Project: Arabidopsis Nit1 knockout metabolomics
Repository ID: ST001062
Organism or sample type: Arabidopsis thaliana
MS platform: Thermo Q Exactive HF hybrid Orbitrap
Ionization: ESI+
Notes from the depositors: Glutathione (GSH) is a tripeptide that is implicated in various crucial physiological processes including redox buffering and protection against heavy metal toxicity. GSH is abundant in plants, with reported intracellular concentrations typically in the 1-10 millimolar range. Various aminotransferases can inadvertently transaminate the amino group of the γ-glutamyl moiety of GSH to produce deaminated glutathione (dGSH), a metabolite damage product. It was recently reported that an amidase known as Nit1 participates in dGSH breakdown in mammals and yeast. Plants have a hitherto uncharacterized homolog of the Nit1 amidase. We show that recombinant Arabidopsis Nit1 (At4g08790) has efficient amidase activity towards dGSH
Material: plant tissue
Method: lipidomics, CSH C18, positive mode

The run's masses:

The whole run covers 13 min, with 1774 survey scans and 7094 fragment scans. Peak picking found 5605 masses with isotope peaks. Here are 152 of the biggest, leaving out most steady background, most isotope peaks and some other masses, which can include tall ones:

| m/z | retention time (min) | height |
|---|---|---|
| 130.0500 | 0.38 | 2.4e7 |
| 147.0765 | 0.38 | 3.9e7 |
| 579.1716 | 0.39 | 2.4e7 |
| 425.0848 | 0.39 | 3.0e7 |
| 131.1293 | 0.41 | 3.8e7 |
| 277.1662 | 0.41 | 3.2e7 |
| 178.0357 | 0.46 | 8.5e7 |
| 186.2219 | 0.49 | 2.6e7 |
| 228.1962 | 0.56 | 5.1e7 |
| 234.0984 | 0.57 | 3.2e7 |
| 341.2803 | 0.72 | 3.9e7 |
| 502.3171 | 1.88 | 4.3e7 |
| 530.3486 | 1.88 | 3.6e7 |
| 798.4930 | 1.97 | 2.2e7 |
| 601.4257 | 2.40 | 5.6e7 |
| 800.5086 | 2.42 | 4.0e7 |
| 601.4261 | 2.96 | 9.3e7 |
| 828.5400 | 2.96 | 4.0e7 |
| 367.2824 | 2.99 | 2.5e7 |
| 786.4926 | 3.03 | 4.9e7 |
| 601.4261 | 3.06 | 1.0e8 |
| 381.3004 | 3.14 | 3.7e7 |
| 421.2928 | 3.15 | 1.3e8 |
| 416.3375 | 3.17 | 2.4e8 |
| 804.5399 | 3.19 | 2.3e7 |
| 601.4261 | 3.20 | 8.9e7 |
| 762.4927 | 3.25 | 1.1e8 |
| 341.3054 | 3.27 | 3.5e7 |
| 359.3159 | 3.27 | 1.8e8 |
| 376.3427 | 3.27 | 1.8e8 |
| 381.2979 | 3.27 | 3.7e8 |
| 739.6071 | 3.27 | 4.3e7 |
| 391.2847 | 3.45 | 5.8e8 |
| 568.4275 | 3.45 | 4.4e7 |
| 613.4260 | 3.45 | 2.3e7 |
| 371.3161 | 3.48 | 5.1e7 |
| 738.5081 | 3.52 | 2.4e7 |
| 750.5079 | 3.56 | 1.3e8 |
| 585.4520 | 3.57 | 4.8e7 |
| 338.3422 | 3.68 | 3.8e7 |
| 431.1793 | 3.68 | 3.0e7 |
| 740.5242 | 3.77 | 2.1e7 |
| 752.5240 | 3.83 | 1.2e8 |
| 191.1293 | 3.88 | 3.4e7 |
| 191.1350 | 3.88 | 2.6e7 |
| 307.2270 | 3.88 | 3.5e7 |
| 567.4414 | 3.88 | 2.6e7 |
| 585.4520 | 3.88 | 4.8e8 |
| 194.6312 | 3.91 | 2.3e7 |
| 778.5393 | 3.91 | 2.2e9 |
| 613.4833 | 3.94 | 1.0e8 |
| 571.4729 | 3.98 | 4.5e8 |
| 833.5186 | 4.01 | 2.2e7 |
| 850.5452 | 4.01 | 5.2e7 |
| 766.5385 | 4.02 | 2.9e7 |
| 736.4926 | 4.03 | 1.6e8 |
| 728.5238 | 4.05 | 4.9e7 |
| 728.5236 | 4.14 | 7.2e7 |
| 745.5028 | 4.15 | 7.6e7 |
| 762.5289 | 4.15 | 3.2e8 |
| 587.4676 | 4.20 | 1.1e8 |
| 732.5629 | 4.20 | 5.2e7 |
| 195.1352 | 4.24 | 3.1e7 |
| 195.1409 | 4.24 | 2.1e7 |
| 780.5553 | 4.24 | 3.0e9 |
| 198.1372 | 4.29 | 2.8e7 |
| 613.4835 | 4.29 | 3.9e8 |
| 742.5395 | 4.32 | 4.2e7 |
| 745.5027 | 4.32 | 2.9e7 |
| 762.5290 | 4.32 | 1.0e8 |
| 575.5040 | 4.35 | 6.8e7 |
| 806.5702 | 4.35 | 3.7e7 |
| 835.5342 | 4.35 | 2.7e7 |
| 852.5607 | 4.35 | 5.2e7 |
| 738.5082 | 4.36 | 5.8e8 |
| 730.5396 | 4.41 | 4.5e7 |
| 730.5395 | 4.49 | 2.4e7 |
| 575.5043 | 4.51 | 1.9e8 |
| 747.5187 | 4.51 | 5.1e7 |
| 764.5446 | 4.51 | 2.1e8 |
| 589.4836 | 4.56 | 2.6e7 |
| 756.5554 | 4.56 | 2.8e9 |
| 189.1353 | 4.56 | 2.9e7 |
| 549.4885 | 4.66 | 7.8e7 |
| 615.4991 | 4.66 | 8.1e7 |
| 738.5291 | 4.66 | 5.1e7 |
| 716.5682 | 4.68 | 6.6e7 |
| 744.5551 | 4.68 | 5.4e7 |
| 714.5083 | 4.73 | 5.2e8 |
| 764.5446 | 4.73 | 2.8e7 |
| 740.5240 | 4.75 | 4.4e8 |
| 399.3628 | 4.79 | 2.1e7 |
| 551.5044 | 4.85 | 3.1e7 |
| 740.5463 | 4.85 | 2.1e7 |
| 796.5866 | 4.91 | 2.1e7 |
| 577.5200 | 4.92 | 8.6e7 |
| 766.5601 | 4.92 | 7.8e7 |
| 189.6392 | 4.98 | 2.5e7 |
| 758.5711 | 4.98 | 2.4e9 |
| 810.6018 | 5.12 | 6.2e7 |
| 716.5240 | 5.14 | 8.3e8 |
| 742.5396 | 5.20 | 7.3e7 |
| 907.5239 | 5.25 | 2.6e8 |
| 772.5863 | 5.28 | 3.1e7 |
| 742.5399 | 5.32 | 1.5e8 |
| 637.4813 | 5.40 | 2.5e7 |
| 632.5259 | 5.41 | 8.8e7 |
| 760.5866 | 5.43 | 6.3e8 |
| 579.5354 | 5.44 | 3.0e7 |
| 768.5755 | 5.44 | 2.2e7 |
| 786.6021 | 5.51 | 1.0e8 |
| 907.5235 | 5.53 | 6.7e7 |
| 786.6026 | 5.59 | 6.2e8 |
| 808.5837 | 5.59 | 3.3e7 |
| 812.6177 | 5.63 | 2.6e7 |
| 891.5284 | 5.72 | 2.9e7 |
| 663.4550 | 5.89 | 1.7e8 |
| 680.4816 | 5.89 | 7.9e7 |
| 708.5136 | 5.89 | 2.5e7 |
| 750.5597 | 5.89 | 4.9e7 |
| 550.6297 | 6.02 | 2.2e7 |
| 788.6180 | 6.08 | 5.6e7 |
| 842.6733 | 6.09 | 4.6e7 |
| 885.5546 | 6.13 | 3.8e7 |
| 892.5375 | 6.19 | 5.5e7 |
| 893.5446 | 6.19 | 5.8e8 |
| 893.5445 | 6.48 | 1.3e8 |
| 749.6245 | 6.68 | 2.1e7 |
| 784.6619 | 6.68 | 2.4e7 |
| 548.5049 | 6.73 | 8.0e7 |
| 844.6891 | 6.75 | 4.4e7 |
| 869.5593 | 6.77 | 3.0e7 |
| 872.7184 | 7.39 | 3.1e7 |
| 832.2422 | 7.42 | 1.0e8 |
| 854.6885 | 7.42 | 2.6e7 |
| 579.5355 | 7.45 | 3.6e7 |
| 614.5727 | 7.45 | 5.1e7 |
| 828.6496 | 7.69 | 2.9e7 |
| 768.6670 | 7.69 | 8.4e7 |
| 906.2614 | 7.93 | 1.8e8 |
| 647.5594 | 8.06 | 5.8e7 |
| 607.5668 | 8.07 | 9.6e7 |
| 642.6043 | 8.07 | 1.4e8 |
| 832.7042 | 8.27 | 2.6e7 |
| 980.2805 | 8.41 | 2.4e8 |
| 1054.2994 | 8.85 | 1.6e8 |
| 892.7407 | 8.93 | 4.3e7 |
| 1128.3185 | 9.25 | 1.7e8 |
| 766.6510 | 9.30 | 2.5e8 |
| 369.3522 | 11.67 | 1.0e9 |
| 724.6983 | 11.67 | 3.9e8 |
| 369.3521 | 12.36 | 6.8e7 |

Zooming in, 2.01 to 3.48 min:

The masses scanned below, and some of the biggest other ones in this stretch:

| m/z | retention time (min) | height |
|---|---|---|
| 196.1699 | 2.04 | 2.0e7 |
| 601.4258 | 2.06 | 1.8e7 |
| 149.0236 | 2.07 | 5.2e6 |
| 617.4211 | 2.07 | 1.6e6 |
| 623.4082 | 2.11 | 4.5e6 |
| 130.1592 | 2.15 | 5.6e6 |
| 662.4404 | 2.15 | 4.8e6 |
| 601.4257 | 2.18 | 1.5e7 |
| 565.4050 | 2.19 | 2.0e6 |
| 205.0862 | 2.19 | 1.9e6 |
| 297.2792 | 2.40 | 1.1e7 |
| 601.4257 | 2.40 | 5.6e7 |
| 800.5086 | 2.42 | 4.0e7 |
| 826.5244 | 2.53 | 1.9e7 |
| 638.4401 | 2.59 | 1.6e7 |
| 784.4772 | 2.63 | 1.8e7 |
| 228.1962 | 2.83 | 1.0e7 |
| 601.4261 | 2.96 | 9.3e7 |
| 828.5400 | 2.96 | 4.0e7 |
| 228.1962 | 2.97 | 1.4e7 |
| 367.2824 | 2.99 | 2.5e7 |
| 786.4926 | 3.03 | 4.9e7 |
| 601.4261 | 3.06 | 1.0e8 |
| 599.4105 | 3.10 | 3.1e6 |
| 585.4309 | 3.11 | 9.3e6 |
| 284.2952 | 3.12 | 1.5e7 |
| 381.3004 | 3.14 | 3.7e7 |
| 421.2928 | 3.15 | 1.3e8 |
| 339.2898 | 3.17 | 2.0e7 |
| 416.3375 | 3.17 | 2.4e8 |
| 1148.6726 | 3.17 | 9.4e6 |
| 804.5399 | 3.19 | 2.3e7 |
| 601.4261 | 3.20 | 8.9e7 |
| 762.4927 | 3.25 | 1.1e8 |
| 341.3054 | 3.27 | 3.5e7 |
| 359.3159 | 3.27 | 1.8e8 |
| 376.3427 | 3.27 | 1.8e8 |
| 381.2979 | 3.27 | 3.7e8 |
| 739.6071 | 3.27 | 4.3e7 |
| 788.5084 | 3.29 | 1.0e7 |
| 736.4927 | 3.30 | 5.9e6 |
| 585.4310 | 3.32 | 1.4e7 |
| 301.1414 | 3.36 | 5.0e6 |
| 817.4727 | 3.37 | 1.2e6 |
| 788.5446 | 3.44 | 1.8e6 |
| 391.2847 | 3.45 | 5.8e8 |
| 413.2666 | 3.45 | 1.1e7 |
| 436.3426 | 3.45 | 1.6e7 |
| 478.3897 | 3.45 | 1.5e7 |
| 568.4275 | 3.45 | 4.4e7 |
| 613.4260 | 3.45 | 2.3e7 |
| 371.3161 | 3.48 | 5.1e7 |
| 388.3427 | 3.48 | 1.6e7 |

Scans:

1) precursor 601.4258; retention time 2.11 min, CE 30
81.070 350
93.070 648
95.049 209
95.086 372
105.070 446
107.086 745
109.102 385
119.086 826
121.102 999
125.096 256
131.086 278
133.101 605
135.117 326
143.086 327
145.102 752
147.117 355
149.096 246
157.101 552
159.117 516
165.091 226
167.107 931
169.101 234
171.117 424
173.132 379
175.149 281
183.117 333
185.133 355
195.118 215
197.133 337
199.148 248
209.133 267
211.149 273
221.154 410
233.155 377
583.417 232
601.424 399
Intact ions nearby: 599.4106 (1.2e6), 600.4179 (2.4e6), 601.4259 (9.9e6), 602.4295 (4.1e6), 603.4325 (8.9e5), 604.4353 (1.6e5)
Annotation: Ion formula C40H57O4+; adduct and structure open. (p = 1.00). Likely class: Prenol lipids.
Peak assignments: 81.070: C6H9+ | 93.070: C7H9+ | 95.049: C6H7O+ | 95.086: C7H11+ | 105.070: C8H9+ | 107.086: C8H11+ | 109.102: C8H13+ | 119.086: C9H11+ | 121.102: C9H13+ | 125.096: C8H13O+ | 131.086: C10H11+ | 133.101: C10H13+ | 135.117: C10H15+ | 143.086: C11H11+ | 145.102: C11H13+ | 147.117: C11H15+ | 149.096: C10H13O+ | 157.101: C12H13+ | 159.117: C12H15+ | 165.091: C10H13O2+ | 167.107: C10H15O2+ | 169.101: C13H13+ | 171.117: C13H15+ | 173.132: C13H17+ | 175.149: C13H19+ | 183.117: C14H15+ | 185.133: C14H17+ | 195.118: C15H15+ | 197.133: C15H17+ | 199.148: C15H19+ | 209.133: C16H17+ | 211.149: C16H19+ | 221.154: C14H21O2+ | 233.155: C15H21O2+ | 583.417: C40H55O3+ | 601.424: C40H57O4+ precursor

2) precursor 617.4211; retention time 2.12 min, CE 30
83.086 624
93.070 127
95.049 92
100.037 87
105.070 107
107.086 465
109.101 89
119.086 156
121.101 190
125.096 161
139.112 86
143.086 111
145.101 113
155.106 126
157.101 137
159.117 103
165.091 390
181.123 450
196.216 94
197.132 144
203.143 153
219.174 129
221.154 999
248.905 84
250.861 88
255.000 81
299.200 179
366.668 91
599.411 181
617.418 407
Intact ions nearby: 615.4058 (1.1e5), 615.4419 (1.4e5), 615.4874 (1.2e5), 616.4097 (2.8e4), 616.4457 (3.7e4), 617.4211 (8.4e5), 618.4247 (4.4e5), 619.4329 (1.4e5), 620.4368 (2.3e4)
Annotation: Likely formula C40H56O5 ([M+H]+, ion C40H57O5+). (p = 0.70).
Peak assignments: 83.086: C6H11+ | 93.070: C7H9+ | 95.049: C6H7O+ | 105.070: C8H9+ | 107.086: C8H11+ | 109.101: C8H13+ | 119.086: C9H11+ | 121.101: C9H13+ | 125.096: C8H13O+ | 139.112: C9H15O+ | 143.086: C11H11+ | 145.101: C11H13+ | 155.106: C9H15O2+ | 157.101: C12H13+ | 159.117: C12H15+ | 165.091: C10H13O2+ | 181.123: C11H17O2+ | 197.132: C15H17+ | 203.143: C14H19O+ | 219.174: C15H23O+ | 221.154: C14H21O2+ | 299.200: C20H27O2+ | 599.411: C40H55O4+ | 617.418: C40H57O5+ precursor

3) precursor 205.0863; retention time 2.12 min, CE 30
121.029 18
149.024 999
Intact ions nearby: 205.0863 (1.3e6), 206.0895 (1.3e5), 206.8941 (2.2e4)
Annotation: Ion formula C12H13O3+; adduct and structure open. Possibly formed in the source. (p = 0.97).
Peak assignments: 149.024: C8H5O3+

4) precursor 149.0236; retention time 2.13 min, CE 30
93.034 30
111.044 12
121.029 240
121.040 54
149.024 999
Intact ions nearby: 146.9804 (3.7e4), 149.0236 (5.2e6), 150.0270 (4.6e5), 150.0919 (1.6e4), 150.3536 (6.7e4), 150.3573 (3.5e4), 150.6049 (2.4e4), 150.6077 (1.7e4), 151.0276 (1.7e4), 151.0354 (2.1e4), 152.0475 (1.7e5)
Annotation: Ion formula C8H5O3+; adduct and structure open. (p = 1.00).
Peak assignments: 93.034: C6H5O+ | 121.029: C7H5O2+ | 149.024: C8H5O3+ precursor

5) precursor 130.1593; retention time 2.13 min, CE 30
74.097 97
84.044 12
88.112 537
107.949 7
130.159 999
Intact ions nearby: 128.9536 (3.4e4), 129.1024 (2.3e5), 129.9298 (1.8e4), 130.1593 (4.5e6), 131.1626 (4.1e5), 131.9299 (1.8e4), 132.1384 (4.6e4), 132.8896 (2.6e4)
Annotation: Ion formula C8H20N+; adduct and structure open. (p = 1.00). Likely class: Organonitrogen compounds.
Peak assignments: 74.097: C4H12N+ | 88.112: C5H14N+ | 130.159: C8H20N+ precursor

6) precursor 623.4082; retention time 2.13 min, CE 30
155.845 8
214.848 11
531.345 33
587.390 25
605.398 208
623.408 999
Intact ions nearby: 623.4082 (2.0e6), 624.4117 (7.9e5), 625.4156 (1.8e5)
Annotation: Likely formula C40H56O4 ([M+Na]+, ion C40H56NaO4+). (p = 0.99). Likely class: Prenol lipids.
Chance of each structure for C40H56O4 [M+Na]+: 9'-cis-neoxanthin, CC(C=C=C1C(C)(C)CC(O)CC1(C)O)=CC=CC(C)=CC=CC=C(C)C=CC=C(C)C=CC12OC1(C)CC(O)CC2(C)C: 0.38 | other: 0.62
Peak assignments: 531.345: C33H48NaO4+ | 605.398: C40H54NaO3+ | 623.408: C40H56NaO4+ precursor

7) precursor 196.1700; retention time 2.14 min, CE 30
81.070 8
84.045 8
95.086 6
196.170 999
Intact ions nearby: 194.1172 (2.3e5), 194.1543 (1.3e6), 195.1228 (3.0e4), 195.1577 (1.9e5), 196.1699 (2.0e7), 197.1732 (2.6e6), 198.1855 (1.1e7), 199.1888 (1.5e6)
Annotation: Ion formula C12H22NO+; adduct and structure open. (p = 1.00).
Peak assignments: 81.070: C6H9+ | 84.045: C4H6NO+ | 95.086: C7H11+ | 196.170: C12H22NO+ precursor

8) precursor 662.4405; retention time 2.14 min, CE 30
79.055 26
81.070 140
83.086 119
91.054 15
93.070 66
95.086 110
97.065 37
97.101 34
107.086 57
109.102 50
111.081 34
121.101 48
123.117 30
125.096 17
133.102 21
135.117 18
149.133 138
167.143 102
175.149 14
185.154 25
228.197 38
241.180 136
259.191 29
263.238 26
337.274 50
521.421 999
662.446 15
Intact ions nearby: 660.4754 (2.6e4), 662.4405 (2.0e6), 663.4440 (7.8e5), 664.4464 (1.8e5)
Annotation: Ion formula C34H65NO9P+; adduct and structure open. (p = 0.97). Likely class: Glycerophospholipids.
Peak assignments: 81.070: C6H9+ | 83.086: C6H11+ | 93.070: C7H9+ | 95.086: C7H11+ | 107.086: C8H11+ | 109.102: C8H13+ | 121.101: C9H13+ | 149.133: C11H17+ | 167.143: C11H19O+ | 241.180: C14H25O3+ | 337.274: C21H37O3+ | 521.421: C32H57O5+ | 662.446: C34H65NO9P+ precursor

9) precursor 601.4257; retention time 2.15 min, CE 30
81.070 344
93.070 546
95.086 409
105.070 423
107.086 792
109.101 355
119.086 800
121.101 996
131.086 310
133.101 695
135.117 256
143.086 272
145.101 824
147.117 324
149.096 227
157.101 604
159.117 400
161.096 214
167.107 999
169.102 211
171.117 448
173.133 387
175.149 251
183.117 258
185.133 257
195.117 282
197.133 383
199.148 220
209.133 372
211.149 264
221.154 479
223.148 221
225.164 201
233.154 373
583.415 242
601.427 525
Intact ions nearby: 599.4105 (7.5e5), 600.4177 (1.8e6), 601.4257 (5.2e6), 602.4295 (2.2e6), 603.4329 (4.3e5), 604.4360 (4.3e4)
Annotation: Ion formula C40H57O4+; adduct and structure open. (p = 1.00). Likely class: Prenol lipids.
Peak assignments: 81.070: C6H9+ | 93.070: C7H9+ | 95.086: C7H11+ | 105.070: C8H9+ | 107.086: C8H11+ | 109.101: C8H13+ | 119.086: C9H11+ | 121.101: C9H13+ | 131.086: C10H11+ | 133.101: C10H13+ | 135.117: C10H15+ | 143.086: C11H11+ | 145.101: C11H13+ | 147.117: C11H15+ | 149.096: C10H13O+ | 157.101: C12H13+ | 159.117: C12H15+ | 161.096: C11H13O+ | 167.107: C10H15O2+ | 171.117: C13H15+ | 173.133: C13H17+ | 175.149: C13H19+ | 183.117: C14H15+ | 185.133: C14H17+ | 195.117: C15H15+ | 197.133: C15H17+ | 199.148: C15H19+ | 209.133: C16H17+ | 211.149: C16H19+ | 221.154: C14H21O2+ | 223.148: C17H19+ | 225.164: C17H21+ | 233.154: C15H21O2+ | 583.415: C40H55O3+ | 601.427: C40H57O4+ precursor

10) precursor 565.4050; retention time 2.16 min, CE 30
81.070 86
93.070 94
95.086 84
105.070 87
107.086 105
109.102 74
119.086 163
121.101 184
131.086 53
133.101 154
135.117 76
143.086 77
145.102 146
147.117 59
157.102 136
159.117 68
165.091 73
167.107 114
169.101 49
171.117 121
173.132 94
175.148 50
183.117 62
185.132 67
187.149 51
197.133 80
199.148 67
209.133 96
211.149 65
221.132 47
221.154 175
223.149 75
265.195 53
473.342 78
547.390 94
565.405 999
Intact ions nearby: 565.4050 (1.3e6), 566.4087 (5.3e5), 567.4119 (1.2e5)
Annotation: Ion formula C40H53O2+; adduct and structure open. (p = 0.99). Likely class: Prenol lipids.
Peak assignments: 81.070: C6H9+ | 93.070: C7H9+ | 95.086: C7H11+ | 105.070: C8H9+ | 107.086: C8H11+ | 109.102: C8H13+ | 119.086: C9H11+ | 121.101: C9H13+ | 131.086: C10H11+ | 133.101: C10H13+ | 135.117: C10H15+ | 143.086: C11H11+ | 145.102: C11H13+ | 147.117: C11H15+ | 157.102: C12H13+ | 159.117: C12H15+ | 165.091: C10H13O2+ | 167.107: C10H15O2+ | 169.101: C13H13+ | 171.117: C13H15+ | 173.132: C13H17+ | 175.148: C13H19+ | 183.117: C14H15+ | 185.132: C14H17+ | 187.149: C14H19+ | 197.133: C15H17+ | 199.148: C15H19+ | 209.133: C16H17+ | 211.149: C16H19+ | 221.132: C17H17+ | 221.154: C14H21O2+ | 223.149: C17H19+ | 265.195: C20H25+ | 473.342: C33H45O2+ | 565.405: C40H53O2+ precursor

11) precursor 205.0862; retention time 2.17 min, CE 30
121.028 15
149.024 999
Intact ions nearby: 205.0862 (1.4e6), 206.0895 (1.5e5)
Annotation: Ion formula C12H13O3+; adduct and structure open. (p = 0.97).
Peak assignments: 149.024: C8H5O3+

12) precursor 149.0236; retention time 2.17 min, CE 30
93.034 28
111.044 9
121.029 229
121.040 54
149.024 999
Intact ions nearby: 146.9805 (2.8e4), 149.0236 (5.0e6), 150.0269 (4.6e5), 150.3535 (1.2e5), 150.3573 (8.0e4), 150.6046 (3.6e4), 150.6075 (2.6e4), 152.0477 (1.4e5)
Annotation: Ion formula C8H5O3+; adduct and structure open. (p = 1.00).
Peak assignments: 93.034: C6H5O+ | 121.029: C7H5O2+ | 149.024: C8H5O3+ precursor

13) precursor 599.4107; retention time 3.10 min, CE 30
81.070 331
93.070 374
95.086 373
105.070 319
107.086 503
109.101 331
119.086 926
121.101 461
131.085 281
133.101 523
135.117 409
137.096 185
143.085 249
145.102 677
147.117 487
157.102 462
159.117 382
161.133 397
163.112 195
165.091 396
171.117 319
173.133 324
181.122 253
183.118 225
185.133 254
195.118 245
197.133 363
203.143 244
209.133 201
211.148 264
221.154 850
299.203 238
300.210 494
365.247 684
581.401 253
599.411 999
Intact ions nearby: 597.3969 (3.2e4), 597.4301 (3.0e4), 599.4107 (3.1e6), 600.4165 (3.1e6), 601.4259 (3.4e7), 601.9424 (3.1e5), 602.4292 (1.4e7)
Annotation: The ion at 300.210 would be the monomer if this is a proton-bound dimer. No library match. No confident formula. Mass differences fit H2O to 581.401. By mass alone: 173.133 C13H17+, 171.117 C13H15+, 165.091 C10H13O2+, 163.112 C11H15O+, 161.133 C12H17+, 159.117 C12H15+, 157.102 C12H13+, 147.117 C11H15+, 145.102 C11H13+, 143.085 C11H11+, 137.096 C9H13O+, 135.117 C10H15+, 133.101 C10H13+, 131.085 C10H11+, 121.101 C9H13+, 119.086 C9H11+, 109.101 C8H13+, 107.086 C8H11+, 105.070 C8H9+, 95.086 C7H11+, 93.070 C7H9+, 81.070 C6H9+.

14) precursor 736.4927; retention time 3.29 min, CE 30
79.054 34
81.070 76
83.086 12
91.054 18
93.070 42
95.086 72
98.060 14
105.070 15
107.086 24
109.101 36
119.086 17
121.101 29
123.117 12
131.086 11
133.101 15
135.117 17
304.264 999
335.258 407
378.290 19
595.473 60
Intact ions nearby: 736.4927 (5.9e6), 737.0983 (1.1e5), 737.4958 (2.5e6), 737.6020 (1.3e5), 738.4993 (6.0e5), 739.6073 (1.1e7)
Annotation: [M+H]+ of C41H70NO8P; probably LNAPE 36:6|LNAPE 18:3/N-18:3, CCC=CCC=CCC=CCCCCCCCC(=O)NCCOP(=O)(O)OCC(O)COC(=O)CCCCCCCC=CCC=CCC=CCC or a near isomer. (p = 0.79). Likely class: Glycerophospholipids.
Peak assignments: 81.070: C6H9+ | 93.070: C7H9+ | 95.086: C7H11+ | 304.264: C20H34NO+ | 335.258: C21H35O3+ | 595.473: C39H63O4+

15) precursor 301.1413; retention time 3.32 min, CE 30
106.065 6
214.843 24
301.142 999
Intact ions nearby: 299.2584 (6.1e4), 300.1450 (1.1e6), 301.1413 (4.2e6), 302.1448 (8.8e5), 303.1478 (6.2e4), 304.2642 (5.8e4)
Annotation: Ion formula C16H22NaO4+; adduct and structure open. This ion alone may not settle the call.

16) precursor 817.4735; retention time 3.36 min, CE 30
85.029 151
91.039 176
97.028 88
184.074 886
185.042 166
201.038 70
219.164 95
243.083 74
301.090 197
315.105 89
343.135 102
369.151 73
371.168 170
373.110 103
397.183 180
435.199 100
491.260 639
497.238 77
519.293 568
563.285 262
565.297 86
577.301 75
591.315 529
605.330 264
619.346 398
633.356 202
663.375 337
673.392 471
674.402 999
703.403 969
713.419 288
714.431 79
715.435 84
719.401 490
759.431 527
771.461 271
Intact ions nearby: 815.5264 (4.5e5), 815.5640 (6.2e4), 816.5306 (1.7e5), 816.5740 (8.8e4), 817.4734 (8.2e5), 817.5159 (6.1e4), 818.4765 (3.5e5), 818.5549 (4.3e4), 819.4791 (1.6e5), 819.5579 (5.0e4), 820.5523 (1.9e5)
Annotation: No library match. No confident formula. By mass alone: 97.028 C5H5O2+, 91.039 C3H7O3+, 85.029 C4H5O2+.

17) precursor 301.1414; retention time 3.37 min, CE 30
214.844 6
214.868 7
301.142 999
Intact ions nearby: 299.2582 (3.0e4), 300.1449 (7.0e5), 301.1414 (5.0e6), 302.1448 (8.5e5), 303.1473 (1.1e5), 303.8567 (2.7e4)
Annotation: Ion formula C16H22NaO4+; adduct and structure open. This ion alone may not settle the call.

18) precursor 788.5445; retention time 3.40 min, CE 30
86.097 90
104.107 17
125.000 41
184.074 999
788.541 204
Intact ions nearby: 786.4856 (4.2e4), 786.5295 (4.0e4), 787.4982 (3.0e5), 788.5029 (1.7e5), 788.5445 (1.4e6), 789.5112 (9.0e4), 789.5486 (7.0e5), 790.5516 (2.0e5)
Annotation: Probably PS 36:2, C42H78NO10P, as [M+H]+. (p = 0.84).
Peak assignments: 86.097: C5H12N+ | 125.000: C2H6O4P+ | 184.074: C5H15NO4P+ | 788.541: C42H79NO10P+ precursor

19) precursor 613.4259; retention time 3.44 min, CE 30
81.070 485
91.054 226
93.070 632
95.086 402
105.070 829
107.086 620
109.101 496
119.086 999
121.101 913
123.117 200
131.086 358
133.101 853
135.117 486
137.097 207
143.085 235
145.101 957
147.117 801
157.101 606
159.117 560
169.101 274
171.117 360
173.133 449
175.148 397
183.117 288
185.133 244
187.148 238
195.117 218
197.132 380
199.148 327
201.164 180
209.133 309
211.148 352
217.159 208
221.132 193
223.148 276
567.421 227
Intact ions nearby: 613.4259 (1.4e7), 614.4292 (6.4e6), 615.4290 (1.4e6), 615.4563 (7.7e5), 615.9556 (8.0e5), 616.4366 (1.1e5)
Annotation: Tentative composition C41H57O4+. (p = 0.72).
Peak assignments: 81.070: C6H9+ | 91.054: C7H7+ | 93.070: C7H9+ | 95.086: C7H11+ | 105.070: C8H9+ | 107.086: C8H11+ | 109.101: C8H13+ | 119.086: C9H11+ | 121.101: C9H13+ | 123.117: C9H15+ | 131.086: C10H11+ | 133.101: C10H13+ | 135.117: C10H15+ | 137.097: C9H13O+ | 143.085: C11H11+ | 145.101: C11H13+ | 147.117: C11H15+ | 157.101: C12H13+ | 159.117: C12H15+ | 169.101: C13H13+ | 171.117: C13H15+ | 173.133: C13H17+ | 175.148: C13H19+ | 183.117: C14H15+ | 185.133: C14H17+ | 187.148: C14H19+ | 195.117: C15H15+ | 197.132: C15H17+ | 199.148: C15H19+ | 201.164: C15H21+ | 209.133: C16H17+ | 211.148: C16H19+ | 217.159: C15H21O+ | 221.132: C17H17+ | 223.148: C17H19+ | 567.421: C40H55O2+

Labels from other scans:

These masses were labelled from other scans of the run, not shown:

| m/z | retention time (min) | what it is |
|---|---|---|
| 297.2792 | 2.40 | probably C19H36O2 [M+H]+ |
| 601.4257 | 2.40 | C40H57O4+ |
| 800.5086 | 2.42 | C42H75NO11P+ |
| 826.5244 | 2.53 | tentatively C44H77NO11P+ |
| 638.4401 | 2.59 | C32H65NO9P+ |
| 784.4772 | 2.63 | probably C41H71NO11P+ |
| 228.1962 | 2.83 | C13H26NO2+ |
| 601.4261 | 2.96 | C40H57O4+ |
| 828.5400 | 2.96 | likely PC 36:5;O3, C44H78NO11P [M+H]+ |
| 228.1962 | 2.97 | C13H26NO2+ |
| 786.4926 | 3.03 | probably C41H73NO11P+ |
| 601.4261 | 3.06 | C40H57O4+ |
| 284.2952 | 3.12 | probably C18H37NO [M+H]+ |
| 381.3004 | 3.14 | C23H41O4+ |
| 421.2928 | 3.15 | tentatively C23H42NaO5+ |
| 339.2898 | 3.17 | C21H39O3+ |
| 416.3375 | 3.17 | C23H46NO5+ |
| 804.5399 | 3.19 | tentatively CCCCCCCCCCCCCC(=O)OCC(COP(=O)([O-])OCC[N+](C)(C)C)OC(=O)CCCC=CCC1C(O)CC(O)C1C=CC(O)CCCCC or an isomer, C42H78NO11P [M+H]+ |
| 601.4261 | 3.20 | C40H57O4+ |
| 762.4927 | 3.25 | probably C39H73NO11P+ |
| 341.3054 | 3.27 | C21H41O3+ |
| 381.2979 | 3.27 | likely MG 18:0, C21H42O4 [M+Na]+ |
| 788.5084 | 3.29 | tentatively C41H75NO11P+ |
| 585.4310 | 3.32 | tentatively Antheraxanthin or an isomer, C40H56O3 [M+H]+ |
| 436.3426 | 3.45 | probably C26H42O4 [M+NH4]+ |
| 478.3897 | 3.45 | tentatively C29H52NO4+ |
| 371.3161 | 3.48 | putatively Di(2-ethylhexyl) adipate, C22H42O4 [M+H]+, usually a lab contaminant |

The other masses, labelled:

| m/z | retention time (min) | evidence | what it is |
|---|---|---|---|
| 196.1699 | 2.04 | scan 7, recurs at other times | C12H22NO+ (perhaps background, or a peak's tail) |
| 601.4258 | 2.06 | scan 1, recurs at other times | C40H57O4+ (perhaps background, or a peak's tail) |
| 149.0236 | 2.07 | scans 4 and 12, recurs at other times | C8H5O3+ (perhaps background, or a peak's tail) |
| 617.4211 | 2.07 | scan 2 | probably C40H56O5 [M+H]+ |
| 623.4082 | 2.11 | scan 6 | probably C40H56O4 [M+Na]+ |
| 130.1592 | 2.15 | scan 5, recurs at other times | C8H20N+ (perhaps background, or a peak's tail) |
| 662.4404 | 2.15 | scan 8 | C34H65NO9P+ |
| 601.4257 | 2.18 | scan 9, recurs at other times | C40H57O4+ (perhaps background, or a peak's tail) |
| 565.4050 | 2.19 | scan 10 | C40H53O2+ |
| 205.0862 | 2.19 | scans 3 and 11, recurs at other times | C12H13O3+ (perhaps background, or a peak's tail) |
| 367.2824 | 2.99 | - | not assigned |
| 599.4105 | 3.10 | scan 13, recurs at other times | not assigned (perhaps background, or a peak's tail) |
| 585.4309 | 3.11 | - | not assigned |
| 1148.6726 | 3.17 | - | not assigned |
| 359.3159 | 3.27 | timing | probably [M+H]+ of the molecule that gives 381.2979 (likely MG 18:0) |
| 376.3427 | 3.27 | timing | probably [M+NH4]+ of the molecule that gives 381.2979 (likely MG 18:0) |
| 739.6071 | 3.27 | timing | probably [2M+Na]+ of the molecule that gives 381.2979 (likely MG 18:0) |
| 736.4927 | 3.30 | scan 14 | likely LNAPE 36:6|LNAPE 18:3/N-18:3 or an isomer, C41H70NO8P [M+H]+ |
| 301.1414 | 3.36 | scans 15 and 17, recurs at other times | probably C16H22NaO4+ (perhaps background, or a peak's tail) |
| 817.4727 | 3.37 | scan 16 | not assigned |
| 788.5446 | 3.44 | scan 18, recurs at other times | likely PS 36:2, C42H78NO10P [M+H]+ (perhaps background, or a peak's tail) |
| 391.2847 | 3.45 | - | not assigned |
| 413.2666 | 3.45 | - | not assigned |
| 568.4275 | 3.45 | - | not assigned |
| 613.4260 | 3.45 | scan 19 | tentatively C41H57O4+ |
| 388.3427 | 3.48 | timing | probably [M+NH4]+ of the molecule that gives 371.3161 (putatively Di(2-ethylhexyl) adipate), usually a lab contaminant |

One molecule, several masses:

- At 3.27 min, 4 masses probably come from one molecule, likely MG 18:0 (C21H42O4): 381.2979 [M+Na]+, 359.3159 [M+H]+, 376.3427 [M+NH4]+ and 739.6071 [2M+Na]+.
- At 3.48 min, 2 masses probably come from one molecule, putatively Di(2-ethylhexyl) adipate (C22H42O4), usually a lab contaminant: 371.3161 [M+H]+ and 388.3427 [M+NH4]+.